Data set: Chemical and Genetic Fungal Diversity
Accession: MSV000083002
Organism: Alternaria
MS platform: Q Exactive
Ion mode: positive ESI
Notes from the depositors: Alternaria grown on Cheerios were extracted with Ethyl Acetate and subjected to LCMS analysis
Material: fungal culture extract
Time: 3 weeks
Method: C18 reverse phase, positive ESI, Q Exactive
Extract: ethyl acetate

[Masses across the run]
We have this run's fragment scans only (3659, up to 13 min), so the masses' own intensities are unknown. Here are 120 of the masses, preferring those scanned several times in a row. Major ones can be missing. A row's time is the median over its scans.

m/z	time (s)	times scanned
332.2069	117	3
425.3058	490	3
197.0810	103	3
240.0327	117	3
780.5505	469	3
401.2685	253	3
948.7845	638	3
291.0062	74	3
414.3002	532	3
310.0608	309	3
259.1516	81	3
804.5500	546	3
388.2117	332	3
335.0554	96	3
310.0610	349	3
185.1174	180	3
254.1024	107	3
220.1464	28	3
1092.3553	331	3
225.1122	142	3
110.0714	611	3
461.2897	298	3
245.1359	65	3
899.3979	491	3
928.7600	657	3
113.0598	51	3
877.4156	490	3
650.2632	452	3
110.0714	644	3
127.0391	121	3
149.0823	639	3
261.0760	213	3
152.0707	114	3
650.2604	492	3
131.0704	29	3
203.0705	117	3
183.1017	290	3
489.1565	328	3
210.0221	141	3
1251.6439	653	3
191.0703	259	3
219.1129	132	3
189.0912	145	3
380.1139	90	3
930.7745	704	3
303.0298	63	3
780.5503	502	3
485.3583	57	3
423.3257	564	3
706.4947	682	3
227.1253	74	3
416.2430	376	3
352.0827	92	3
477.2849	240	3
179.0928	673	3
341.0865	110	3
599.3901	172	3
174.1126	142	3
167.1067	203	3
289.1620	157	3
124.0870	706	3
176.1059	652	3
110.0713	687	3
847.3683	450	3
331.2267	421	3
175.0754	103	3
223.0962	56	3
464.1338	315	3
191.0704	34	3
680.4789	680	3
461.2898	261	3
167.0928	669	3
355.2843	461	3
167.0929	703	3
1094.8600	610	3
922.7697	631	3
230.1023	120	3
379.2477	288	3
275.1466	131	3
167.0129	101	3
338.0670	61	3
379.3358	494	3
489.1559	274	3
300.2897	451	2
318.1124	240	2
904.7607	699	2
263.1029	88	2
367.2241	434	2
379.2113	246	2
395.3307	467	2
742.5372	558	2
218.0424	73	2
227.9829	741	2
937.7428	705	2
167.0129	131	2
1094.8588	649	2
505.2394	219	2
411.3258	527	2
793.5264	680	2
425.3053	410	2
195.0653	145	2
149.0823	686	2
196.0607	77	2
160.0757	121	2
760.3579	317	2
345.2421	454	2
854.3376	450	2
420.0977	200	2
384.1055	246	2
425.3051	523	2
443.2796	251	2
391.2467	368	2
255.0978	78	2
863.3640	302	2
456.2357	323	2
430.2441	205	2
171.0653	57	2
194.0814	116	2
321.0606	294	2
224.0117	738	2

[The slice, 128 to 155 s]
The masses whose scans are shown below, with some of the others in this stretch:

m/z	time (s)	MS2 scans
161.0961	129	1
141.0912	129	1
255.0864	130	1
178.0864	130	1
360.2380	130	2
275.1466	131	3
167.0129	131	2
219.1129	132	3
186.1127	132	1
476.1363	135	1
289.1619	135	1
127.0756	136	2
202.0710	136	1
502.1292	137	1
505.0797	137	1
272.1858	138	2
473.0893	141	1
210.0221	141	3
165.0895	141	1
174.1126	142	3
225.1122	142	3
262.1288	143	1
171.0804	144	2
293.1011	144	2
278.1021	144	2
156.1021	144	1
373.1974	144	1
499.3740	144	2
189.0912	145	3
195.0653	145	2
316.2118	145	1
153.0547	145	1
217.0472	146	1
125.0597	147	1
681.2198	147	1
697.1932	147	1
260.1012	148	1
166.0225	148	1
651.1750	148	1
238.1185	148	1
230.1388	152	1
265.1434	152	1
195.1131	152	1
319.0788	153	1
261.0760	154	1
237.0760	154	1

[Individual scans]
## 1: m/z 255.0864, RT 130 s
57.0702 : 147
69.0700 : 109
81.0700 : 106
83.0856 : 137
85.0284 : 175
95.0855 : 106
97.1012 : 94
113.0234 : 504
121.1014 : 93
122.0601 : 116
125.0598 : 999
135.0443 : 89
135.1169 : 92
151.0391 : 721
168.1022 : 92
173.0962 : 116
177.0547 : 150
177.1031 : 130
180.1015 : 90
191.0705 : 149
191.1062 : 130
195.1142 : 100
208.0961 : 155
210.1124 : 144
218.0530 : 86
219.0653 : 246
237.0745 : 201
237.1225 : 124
Ion C12H15O6+, likely [M+H]+ of C12H14O6; structure open. Estimated probability 0.95.
Peak assignments:
  m/z 57.0702 C4H9+
  m/z 69.0700 C5H9+
  m/z 81.0700 C6H9+
  m/z 83.0856 C6H11+
  m/z 85.0284 C4H5O2+
  m/z 95.0855 C7H11+
  m/z 113.0234 C5H5O3+
  m/z 121.1014 C9H13+
  m/z 125.0598 C7H9O2+
  m/z 135.0443 C8H7O2+
  m/z 151.0391 C8H7O3+
  m/z 177.0547 C10H9O3+ (loss of C2H6O3)
  m/z 191.0705 C11H11O3+ (loss of CH2O2 + H2O)
  m/z 219.0653 C12H11O4+ (loss of 2 H2O)

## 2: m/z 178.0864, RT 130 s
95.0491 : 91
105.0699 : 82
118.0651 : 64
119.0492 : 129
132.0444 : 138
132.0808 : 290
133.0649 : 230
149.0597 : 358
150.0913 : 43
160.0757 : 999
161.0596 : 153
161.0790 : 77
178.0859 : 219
Composition C10H12NO2+; not identified further. Estimated probability 1.00.
Peak assignments:
  m/z 95.0491 C6H7O+ (loss of C4H5NO)
  m/z 105.0699 C8H9+ (loss of C2H3NO2)
  m/z 118.0651 C8H8N+ (loss of C2H4O2)
  m/z 119.0492 C8H7O+ (loss of C2H5NO)
  m/z 132.0444 C8H6NO+ (loss of C2H6O)
  m/z 132.0808 C9H10N+ (loss of CH2O2)
  m/z 133.0649 C9H9O+ (loss of CH3NO)
  m/z 149.0597 C9H9O2+ (loss of CH3N)
  m/z 150.0913 C9H12NO+ (loss of CO)
  m/z 160.0757 C10H10NO+ (loss of H2O)
  m/z 161.0596 C10H9O2+ (loss of NH3)
  m/z 178.0859 precursor
Structure candidates for C10H11NO2 [M+H]+, most likely first:
  5-Hydroxytryptophol, OCCc1c[nH]c2ccc(O)cc12 (0.11)
  2-(1H-indol-3-yl)ethane-1,1-diol, OC(O)Cc1c[nH]c2ccccc12 (0.04)
  other (0.85)

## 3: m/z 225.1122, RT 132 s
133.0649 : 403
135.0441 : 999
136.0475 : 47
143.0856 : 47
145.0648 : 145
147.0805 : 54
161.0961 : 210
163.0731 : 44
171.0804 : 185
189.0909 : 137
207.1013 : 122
Composition C12H17O4+; not identified further. Estimated probability 1.00.
Peak assignments:
  m/z 133.0649 C9H9O+ (loss of C3H8O3)
  m/z 135.0441 C8H7O2+ (loss of C4H10O2)
  m/z 143.0856 C11H11+
  m/z 145.0648 C10H9O+
  m/z 147.0805 C10H11O+ (loss of C2H6O3)
  m/z 161.0961 C11H13O+ (loss of CH2O2 + H2O)
  m/z 171.0804 C12H11O+ (loss of 3 H2O)
  m/z 189.0909 C12H13O2+ (loss of 2 H2O)
  m/z 207.1013 C12H15O3+ (loss of H2O)

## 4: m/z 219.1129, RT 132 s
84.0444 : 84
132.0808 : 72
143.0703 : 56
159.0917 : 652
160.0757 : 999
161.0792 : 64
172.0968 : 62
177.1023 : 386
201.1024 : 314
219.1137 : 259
Ion C12H15N2O2+, likely [M+H]+ of C12H14N2O2; structure open. Estimated probability 0.98. Class: Indoles and derivatives.
Peak assignments:
  m/z 84.0444 C4H6NO+
  m/z 132.0808 C9H10N+ (loss of C3H5NO2)
  m/z 159.0917 C10H11N2+ (loss of C2H4O2)
  m/z 160.0757 C10H10NO+ (loss of C2H5NO)
  m/z 177.1023 C10H13N2O+ (loss of C2H2O)
  m/z 201.1024 C12H13N2O+ (loss of H2O)
  m/z 219.1137 precursor
Structure candidates for C12H14N2O2 [M+H]+, most likely first:
  N-Acetylserotonin, CC(=O)NCCc1c[nH]c2ccc(O)cc12 (0.11)
  3a-acetoxyl-1,2,3,3a,8,8a-hexahydropyrrolo-[2,3-b]indol, CC(=O)OC12CCNC1Nc1ccccc12 (0.03)
  other (0.86)

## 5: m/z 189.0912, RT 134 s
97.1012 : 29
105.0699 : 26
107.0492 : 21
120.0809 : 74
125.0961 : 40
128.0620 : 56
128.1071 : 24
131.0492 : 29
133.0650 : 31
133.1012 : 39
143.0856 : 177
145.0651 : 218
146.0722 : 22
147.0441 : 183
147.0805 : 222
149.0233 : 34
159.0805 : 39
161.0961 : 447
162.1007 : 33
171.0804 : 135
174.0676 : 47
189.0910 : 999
Formula only (level 4): ion C12H13O2+; adduct uncertain.
Peak assignments:
  m/z 105.0699 C8H9+ (loss of C4H4O2)
  m/z 107.0492 C7H7O+ (loss of C5H6O)
  m/z 128.0620 C10H8+•
  m/z 131.0492 C9H7O+ (loss of C3H6O)
  m/z 133.0650 C9H9O+ (loss of C3H4O)
  m/z 133.1012 C10H13+ (loss of C2O2)
  m/z 143.0856 C11H11+ (loss of CH2O2)
  m/z 145.0651 C10H9O+ (loss of C2H4O)
  m/z 147.0441 C9H7O2+ (loss of C3H6)
  m/z 147.0805 C10H11O+ (loss of C2H2O)
  m/z 159.0805 C11H11O+ (loss of CH2O)
  m/z 161.0961 C11H13O+ (loss of CO)
  m/z 171.0804 C12H11O+ (loss of H2O)
  m/z 174.0676 C11H10O2+•
  m/z 189.0910 precursor

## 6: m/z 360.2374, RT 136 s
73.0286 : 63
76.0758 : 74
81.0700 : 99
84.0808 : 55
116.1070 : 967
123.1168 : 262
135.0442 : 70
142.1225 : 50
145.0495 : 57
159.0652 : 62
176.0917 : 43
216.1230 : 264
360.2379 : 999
Ion C18H34NO6+, likely [M+H]+ of C18H33NO6; structure open. Estimated probability 0.94.
Peak assignments:
  m/z 73.0286 C3H5O2+
  m/z 76.0758 C3H10NO+
  m/z 81.0700 C6H9+
  m/z 84.0808 C5H10N+
  m/z 116.1070 C6H14NO+
  m/z 123.1168 C9H15+
  m/z 135.0442 C8H7O2+
  m/z 142.1225 C8H16NO+
  m/z 145.0495 C6H9O4+
  m/z 159.0652 C7H11O4+
  m/z 176.0917 C7H14NO4+
  m/z 216.1230 C10H18NO4+
  m/z 360.2379 precursor

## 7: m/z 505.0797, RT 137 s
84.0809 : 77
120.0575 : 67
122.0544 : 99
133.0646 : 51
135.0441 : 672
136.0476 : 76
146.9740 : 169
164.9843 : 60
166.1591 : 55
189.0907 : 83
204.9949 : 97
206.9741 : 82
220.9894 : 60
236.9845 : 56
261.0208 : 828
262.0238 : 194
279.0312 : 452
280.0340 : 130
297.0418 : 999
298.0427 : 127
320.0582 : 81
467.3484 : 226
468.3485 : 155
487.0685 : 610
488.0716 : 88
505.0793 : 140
Mass differences fit H2O to 487.0685. Fragments with one fitting formula: 166.1591 C11H20N+, 84.0809 C5H10N+. Formula: undetermined. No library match.

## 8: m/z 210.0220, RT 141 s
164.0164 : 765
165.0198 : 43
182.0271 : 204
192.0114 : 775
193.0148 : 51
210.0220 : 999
Ion C9H8NO3S+, likely [M+H]+ of C9H7NO3S; structure open. Estimated probability 0.88.
Peak assignments:
  m/z 164.0164 C8H6NOS+ (loss of CH2O2)
  m/z 182.0271 C8H8NO2S+ (loss of CO)
  m/z 192.0114 C9H6NO2S+ (loss of H2O)
  m/z 210.0220 precursor

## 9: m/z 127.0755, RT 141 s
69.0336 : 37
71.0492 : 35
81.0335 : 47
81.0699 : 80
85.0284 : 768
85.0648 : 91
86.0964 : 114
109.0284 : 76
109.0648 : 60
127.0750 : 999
Formula only (level 4): ion C7H11O2+; adduct uncertain.
Peak assignments:
  m/z 69.0336 C4H5O+ (loss of C3H6O)
  m/z 71.0492 C4H7O+ (loss of C3H4O)
  m/z 81.0335 C5H5O+ (loss of C2H6O)
  m/z 81.0699 C6H9+ (loss of CH2O2)
  m/z 85.0284 C4H5O2+ (loss of C3H6)
  m/z 85.0648 C5H9O+ (loss of C2H2O)
  m/z 109.0648 C7H9O+ (loss of H2O)
  m/z 127.0750 precursor

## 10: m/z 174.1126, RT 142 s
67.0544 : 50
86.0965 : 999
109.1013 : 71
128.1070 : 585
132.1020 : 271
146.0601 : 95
Level 2: N-acetyl-l-leucine | C8H15NO3 | [M+H]+ | CC(C)CC(NC(C)=O)C(=O)O The isomer N-Acetyl-D-allo-isoleucine (CCC(C)C(N=C(C)O)C(=O)O) fits about as well.
Peak assignments:
  m/z 86.0965 C5H12N+ (loss of C3H4O3)
  m/z 128.1070 C7H14NO+ (loss of CH2O2)
  m/z 132.1020 C6H14NO2+ (loss of C2H2O)

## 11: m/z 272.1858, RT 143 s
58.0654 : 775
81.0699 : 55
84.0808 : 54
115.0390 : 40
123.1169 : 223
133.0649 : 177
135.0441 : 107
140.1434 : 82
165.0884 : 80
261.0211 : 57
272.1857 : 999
Ion C14H26NO4+, likely [M+H]+ of C14H25NO4; structure open. Estimated probability 0.99.
Peak assignments:
  m/z 58.0654 C3H8N+
  m/z 81.0699 C6H9+
  m/z 84.0808 C5H10N+
  m/z 115.0390 C5H7O3+
  m/z 123.1169 C9H15+
  m/z 133.0649 C9H9O+
  m/z 135.0441 C8H7O2+
  m/z 140.1434 C9H18N+
  m/z 272.1857 precursor
Structure candidates for C14H25NO4 [M+H]+, most likely first:
  COC(=O)CCC(=O)OC1CC(C)(C)NC(C)(C)C1 (0.11)
  CC1(C)CC(OC(=O)CCCC(=O)O)CC(C)(C)N1 (0.11)
  other (0.78)

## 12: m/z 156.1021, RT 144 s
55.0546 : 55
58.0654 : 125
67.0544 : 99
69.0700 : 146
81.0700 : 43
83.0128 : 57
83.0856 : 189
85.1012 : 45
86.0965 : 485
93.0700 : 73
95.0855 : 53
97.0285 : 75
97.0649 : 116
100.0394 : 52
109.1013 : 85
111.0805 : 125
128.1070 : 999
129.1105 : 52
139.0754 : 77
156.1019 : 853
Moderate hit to Bemegride, CCC1(C)CC(=O)NC(=O)C1; C8H13NO2 as [M+H]+. The formula is firmer than the structure.
Peak assignments:
  m/z 55.0546 C4H7+
  m/z 67.0544 C5H7+ (loss of C3H7NO2)
  m/z 69.0700 C5H9+ (loss of C3H5NO2)
  m/z 83.0856 C6H11+ (loss of C2H3NO2)
  m/z 85.1012 C6H13+ (loss of C2HNO2)
  m/z 86.0965 C5H12N+ (loss of C3H2O2)
  m/z 93.0700 C7H9+ (loss of CH5NO2)
  m/z 97.0649 C6H9O+ (loss of C2H5NO)
  m/z 111.0805 C7H11O+ (loss of CH3NO)
  m/z 128.1070 C7H14NO+ (loss of CO)
  m/z 139.0754 C8H11O2+ (loss of NH3)
  m/z 156.1019 precursor

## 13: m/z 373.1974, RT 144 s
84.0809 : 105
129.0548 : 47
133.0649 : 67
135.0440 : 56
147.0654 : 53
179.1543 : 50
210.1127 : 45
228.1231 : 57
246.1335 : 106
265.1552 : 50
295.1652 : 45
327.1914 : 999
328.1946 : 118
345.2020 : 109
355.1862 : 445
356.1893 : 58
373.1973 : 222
Ion C17H29N2O7+, likely [M+H]+ of C17H28N2O7; structure open. Estimated probability 0.94.
Peak assignments:
  m/z 84.0809 C5H10N+
  m/z 129.0548 C6H9O3+
  m/z 133.0649 C9H9O+
  m/z 135.0440 C8H7O2+
  m/z 147.0654 C6H11O4+
  m/z 179.1543 C11H19N2+
  m/z 210.1127 C11H16NO3+
  m/z 228.1231 C11H18NO4+
  m/z 246.1335 C11H20NO5+
  m/z 265.1552 C14H21N2O3+
  m/z 295.1652 C15H23N2O4+ (loss of C2H6O3)
  m/z 327.1914 C16H27N2O5+ (loss of CH2O2)
  m/z 345.2020 C16H29N2O6+ (loss of CO)
  m/z 355.1862 C17H27N2O6+ (loss of H2O)
  m/z 373.1973 precursor

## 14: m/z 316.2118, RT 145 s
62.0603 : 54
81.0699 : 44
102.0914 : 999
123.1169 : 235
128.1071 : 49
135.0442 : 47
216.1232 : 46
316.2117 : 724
Ion C16H30NO5+, likely [M+H]+ of C16H29NO5; structure open. Estimated probability 0.90.
Peak assignments:
  m/z 62.0603 C2H8NO+
  m/z 81.0699 C6H9+
  m/z 102.0914 C5H12NO+
  m/z 123.1169 C9H15+
  m/z 128.1071 C7H14NO+
  m/z 135.0442 C8H7O2+
  m/z 216.1232 C10H18NO4+
  m/z 316.2117 precursor
Structure candidates for C16H29NO5 [M+H]+, most likely first:
  COC(=O)CCC(=O)OCCN1C(C)(C)CC(O)CC1(C)C (0.11)
  CC1(C)CC(OC(=O)CCCC(=O)O)CC(C)(C)N1CCO (in silico) (0.03)
  COC(=O)CCC(=O)OC1CC(C)(C)N(CCO)C(C)(C)C1 (in silico) (0.03)
  other (0.83)

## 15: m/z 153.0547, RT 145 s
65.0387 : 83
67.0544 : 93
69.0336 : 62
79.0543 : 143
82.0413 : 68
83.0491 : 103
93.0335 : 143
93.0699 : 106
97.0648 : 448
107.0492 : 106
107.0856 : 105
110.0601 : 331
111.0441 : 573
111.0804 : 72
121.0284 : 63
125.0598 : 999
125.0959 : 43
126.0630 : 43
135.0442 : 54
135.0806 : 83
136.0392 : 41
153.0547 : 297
Composition C8H9O3+; not identified further. Estimated probability 1.00.
Peak assignments:
  m/z 65.0387 C5H5+ (loss of C3H4O3)
  m/z 67.0544 C5H7+ (loss of C3H2O3)
  m/z 69.0336 C4H5O+ (loss of C4H4O2)
  m/z 79.0543 C6H7+ (loss of C2H2O3)
  m/z 83.0491 C5H7O+ (loss of C3H2O2)
  m/z 93.0335 C6H5O+ (loss of C2H4O2)
  m/z 97.0648 C6H9O+ (loss of C2O2)
  m/z 107.0492 C7H7O+ (loss of CH2O2)
  m/z 111.0441 C6H7O2+ (loss of C2H2O)
  m/z 121.0284 C7H5O2+ (loss of CH4O)
  m/z 125.0598 C7H9O2+ (loss of CO)
  m/z 135.0442 C8H7O2+ (loss of H2O)
  m/z 153.0547 precursor

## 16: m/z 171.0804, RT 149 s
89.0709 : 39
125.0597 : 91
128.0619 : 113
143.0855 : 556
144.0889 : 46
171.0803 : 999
Ion C12H11O+, likely [M+H]+ of C12H10O; structure open. Estimated probability 0.86.
Peak assignments:
  m/z 128.0619 C10H8+•
  m/z 143.0855 C11H11+ (loss of CO)
  m/z 171.0803 precursor

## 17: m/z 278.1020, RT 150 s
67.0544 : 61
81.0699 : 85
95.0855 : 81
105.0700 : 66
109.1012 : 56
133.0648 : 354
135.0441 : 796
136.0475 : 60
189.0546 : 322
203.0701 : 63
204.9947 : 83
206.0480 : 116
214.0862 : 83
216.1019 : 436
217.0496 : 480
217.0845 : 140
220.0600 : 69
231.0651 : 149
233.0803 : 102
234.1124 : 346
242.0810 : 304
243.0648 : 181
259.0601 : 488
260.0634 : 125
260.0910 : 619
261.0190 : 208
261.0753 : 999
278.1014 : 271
Composition C14H16NO5+; not identified further. Estimated probability 0.97.
Peak assignments:
  m/z 67.0544 C5H7+
  m/z 81.0699 C6H9+
  m/z 95.0855 C7H11+
  m/z 105.0700 C8H9+
  m/z 109.1012 C8H13+
  m/z 133.0648 C9H9O+
  m/z 135.0441 C8H7O2+
  m/z 189.0546 C11H9O3+ (loss of C3H7NO2)
  m/z 203.0701 C12H11O3+ (loss of C2H5NO2)
  m/z 214.0862 C13H12NO2+ (loss of CH2O2 + H2O)
  m/z 216.1019 C13H14NO2+ (loss of CH2O3)
  m/z 217.0496 C12H9O4+ (loss of C2H7NO)
  m/z 220.0600 C11H10NO4+ (loss of C3H6O)
  m/z 231.0651 C13H11O4+ (loss of CH5NO)
  m/z 233.0803 C13H13O4+ (loss of CH3NO)
  m/z 234.1124 C13H16NO3+ (loss of CO2)
  m/z 242.0810 C14H12NO3+ (loss of 2 H2O)
  m/z 243.0648 C14H11O4+ (loss of H2O + NH3)
  m/z 260.0910 C14H14NO4+ (loss of H2O)
  m/z 261.0753 C14H13O5+ (loss of NH3)
  m/z 278.1014 precursor

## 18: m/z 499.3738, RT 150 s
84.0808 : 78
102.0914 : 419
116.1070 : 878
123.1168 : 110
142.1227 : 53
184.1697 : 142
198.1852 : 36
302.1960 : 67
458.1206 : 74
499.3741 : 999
Ion C27H51N2O6+, likely [M+H]+ of C27H50N2O6; structure open. Estimated probability 0.96.
Peak assignments:
  m/z 84.0808 C5H10N+
  m/z 102.0914 C5H12NO+
  m/z 116.1070 C6H14NO+
  m/z 123.1168 C9H15+
  m/z 142.1227 C8H16NO+
  m/z 184.1697 C11H22NO+
  m/z 198.1852 C12H24NO+
  m/z 302.1960 C15H28NO5+
  m/z 499.3741 precursor

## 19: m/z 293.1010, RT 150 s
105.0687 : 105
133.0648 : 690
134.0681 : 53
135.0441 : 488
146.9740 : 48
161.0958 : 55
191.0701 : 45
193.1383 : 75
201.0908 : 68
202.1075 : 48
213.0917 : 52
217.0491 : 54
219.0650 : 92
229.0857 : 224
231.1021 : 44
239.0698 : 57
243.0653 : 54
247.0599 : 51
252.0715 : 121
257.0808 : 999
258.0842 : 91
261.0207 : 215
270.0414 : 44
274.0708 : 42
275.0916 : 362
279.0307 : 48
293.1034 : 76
Ion C15H17O6+, likely [M+H]+ of C15H16O6; structure open. Estimated probability 0.96.
Peak assignments:
  m/z 133.0648 C9H9O+
  m/z 135.0441 C8H7O2+
  m/z 161.0958 C11H13O+
  m/z 191.0701 C11H11O3+
  m/z 201.0908 C13H13O2+ (loss of C2H4O4)
  m/z 213.0917 C14H13O2+ (loss of CH4O4)
  m/z 217.0491 C12H9O4+ (loss of C3H8O2)
  m/z 219.0650 C12H11O4+ (loss of C3H6O2)
  m/z 229.0857 C14H13O3+ (loss of CH2O2 + H2O)
  m/z 231.1021 C14H15O3+ (loss of CH2O3)
  m/z 239.0698 C15H11O3+ (loss of 3 H2O)
  m/z 243.0653 C14H11O4+
  m/z 247.0599 C13H11O5+ (loss of C2H6O)
  m/z 257.0808 C15H13O4+ (loss of 2 H2O)
  m/z 275.0916 C15H15O5+ (loss of H2O)
  m/z 293.1034 precursor
Structure candidates for C15H16O6 [M+H]+, most likely first:
  Altenuene, COc1cc(O)c2c(c1)C1=CC(O)C(O)CC1(C)OC2=O (0.48)
  other (0.52)

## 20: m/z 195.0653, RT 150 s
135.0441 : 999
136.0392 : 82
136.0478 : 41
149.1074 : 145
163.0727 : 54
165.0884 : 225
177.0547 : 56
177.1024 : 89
Ion C10H11O4+, likely [M+H]+ of C10H10O4; structure open. Estimated probability 0.97.
Peak assignments:
  m/z 135.0441 C8H7O2+ (loss of C2H4O2)
  m/z 177.0547 C10H9O3+ (loss of H2O)
Structure candidates for C10H10O4 [M+H]+, most likely first:
  Piperonyl acetate, CC(=O)OCc1ccc2c(c1)OCO2 (0.43)
  3-deoxoisoochracinic acid, O=C(O)CC1OCc2c(O)cccc21 (0.03)
  3-(1,3-benzodioxol-5-yl)propanoic acid, O=C(O)CCc1ccc2c(c1)OCO2 (0.03)
  other (0.51)

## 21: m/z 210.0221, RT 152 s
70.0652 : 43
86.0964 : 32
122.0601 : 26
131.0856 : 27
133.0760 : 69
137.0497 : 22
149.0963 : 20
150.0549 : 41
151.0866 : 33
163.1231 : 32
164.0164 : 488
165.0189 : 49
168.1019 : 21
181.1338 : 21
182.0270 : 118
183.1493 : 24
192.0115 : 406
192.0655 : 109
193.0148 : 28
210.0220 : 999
Tentative composition C9H8NO3S+. Estimated probability 0.50.
Peak assignments:
  m/z 122.0601 C7H8NO+ (loss of C2O2S)
  m/z 150.0549 C8H8NO2+ (loss of COS)
  m/z 164.0164 C8H6NOS+ (loss of CH2O2)
  m/z 182.0270 C8H8NO2S+ (loss of CO)
  m/z 192.0115 C9H6NO2S+ (loss of H2O)
  m/z 210.0220 precursor

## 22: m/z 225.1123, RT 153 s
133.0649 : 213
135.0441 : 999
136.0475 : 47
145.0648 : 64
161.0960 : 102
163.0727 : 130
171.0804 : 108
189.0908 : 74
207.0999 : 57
Composition C12H17O4+; not identified further. Estimated probability 1.00.
Peak assignments:
  m/z 133.0649 C9H9O+ (loss of C3H8O3)
  m/z 135.0441 C8H7O2+ (loss of C4H10O2)
  m/z 145.0648 C10H9O+
  m/z 161.0960 C11H13O+ (loss of CH2O2 + H2O)
  m/z 171.0804 C12H11O+ (loss of 3 H2O)
  m/z 189.0908 C12H13O2+ (loss of 2 H2O)

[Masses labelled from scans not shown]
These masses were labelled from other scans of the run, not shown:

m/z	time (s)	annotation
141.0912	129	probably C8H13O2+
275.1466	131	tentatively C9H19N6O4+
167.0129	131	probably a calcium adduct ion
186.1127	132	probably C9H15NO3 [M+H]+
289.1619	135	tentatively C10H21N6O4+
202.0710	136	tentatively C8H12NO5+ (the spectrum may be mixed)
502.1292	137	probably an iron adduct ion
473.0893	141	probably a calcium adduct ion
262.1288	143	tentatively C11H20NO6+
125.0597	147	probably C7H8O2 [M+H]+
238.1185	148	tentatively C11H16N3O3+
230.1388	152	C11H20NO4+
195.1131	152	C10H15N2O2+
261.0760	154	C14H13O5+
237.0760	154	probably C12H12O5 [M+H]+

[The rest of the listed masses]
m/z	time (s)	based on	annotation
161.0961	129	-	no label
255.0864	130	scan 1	probably C12H14O6 [M+H]+
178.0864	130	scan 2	C10H12NO2+
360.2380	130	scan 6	probably C18H33NO6 [M+H]+
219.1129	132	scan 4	probably C12H14N2O2 [M+H]+
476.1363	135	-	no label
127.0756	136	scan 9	C7H11O2+
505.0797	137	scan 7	no label
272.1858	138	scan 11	probably C14H25NO4 [M+H]+
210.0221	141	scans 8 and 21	probably C9H7NO3S [M+H]+
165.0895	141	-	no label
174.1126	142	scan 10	putatively N-acetyl-l-leucine or an isomer, C8H15NO3 [M+H]+
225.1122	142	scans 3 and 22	C12H17O4+
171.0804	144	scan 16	probably C12H10O [M+H]+
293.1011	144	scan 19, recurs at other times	probably C15H16O6 [M+H]+ (perhaps background, or a peak's tail)
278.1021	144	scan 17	C14H16NO5+
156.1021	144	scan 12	tentatively Bemegride or an isomer, C8H13NO2 [M+H]+
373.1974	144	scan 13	probably C17H28N2O7 [M+H]+
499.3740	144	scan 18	probably C27H50N2O6 [M+H]+
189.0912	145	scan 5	C12H13O2+
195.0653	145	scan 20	probably C10H10O4 [M+H]+
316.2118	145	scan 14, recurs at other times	probably C16H29NO5 [M+H]+ (perhaps background, or a peak's tail)
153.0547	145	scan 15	C8H9O3+
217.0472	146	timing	probably [M+Na]+ of the molecule that gives 195.0653 (C10H10O4)
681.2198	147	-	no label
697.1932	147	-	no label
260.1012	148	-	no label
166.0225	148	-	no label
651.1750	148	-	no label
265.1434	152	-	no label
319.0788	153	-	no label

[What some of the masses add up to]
- At 145 s, 2 masses probably come from one molecule, C10H10O4: 195.0653 [M+H]+ and 217.0472 [M+Na]+.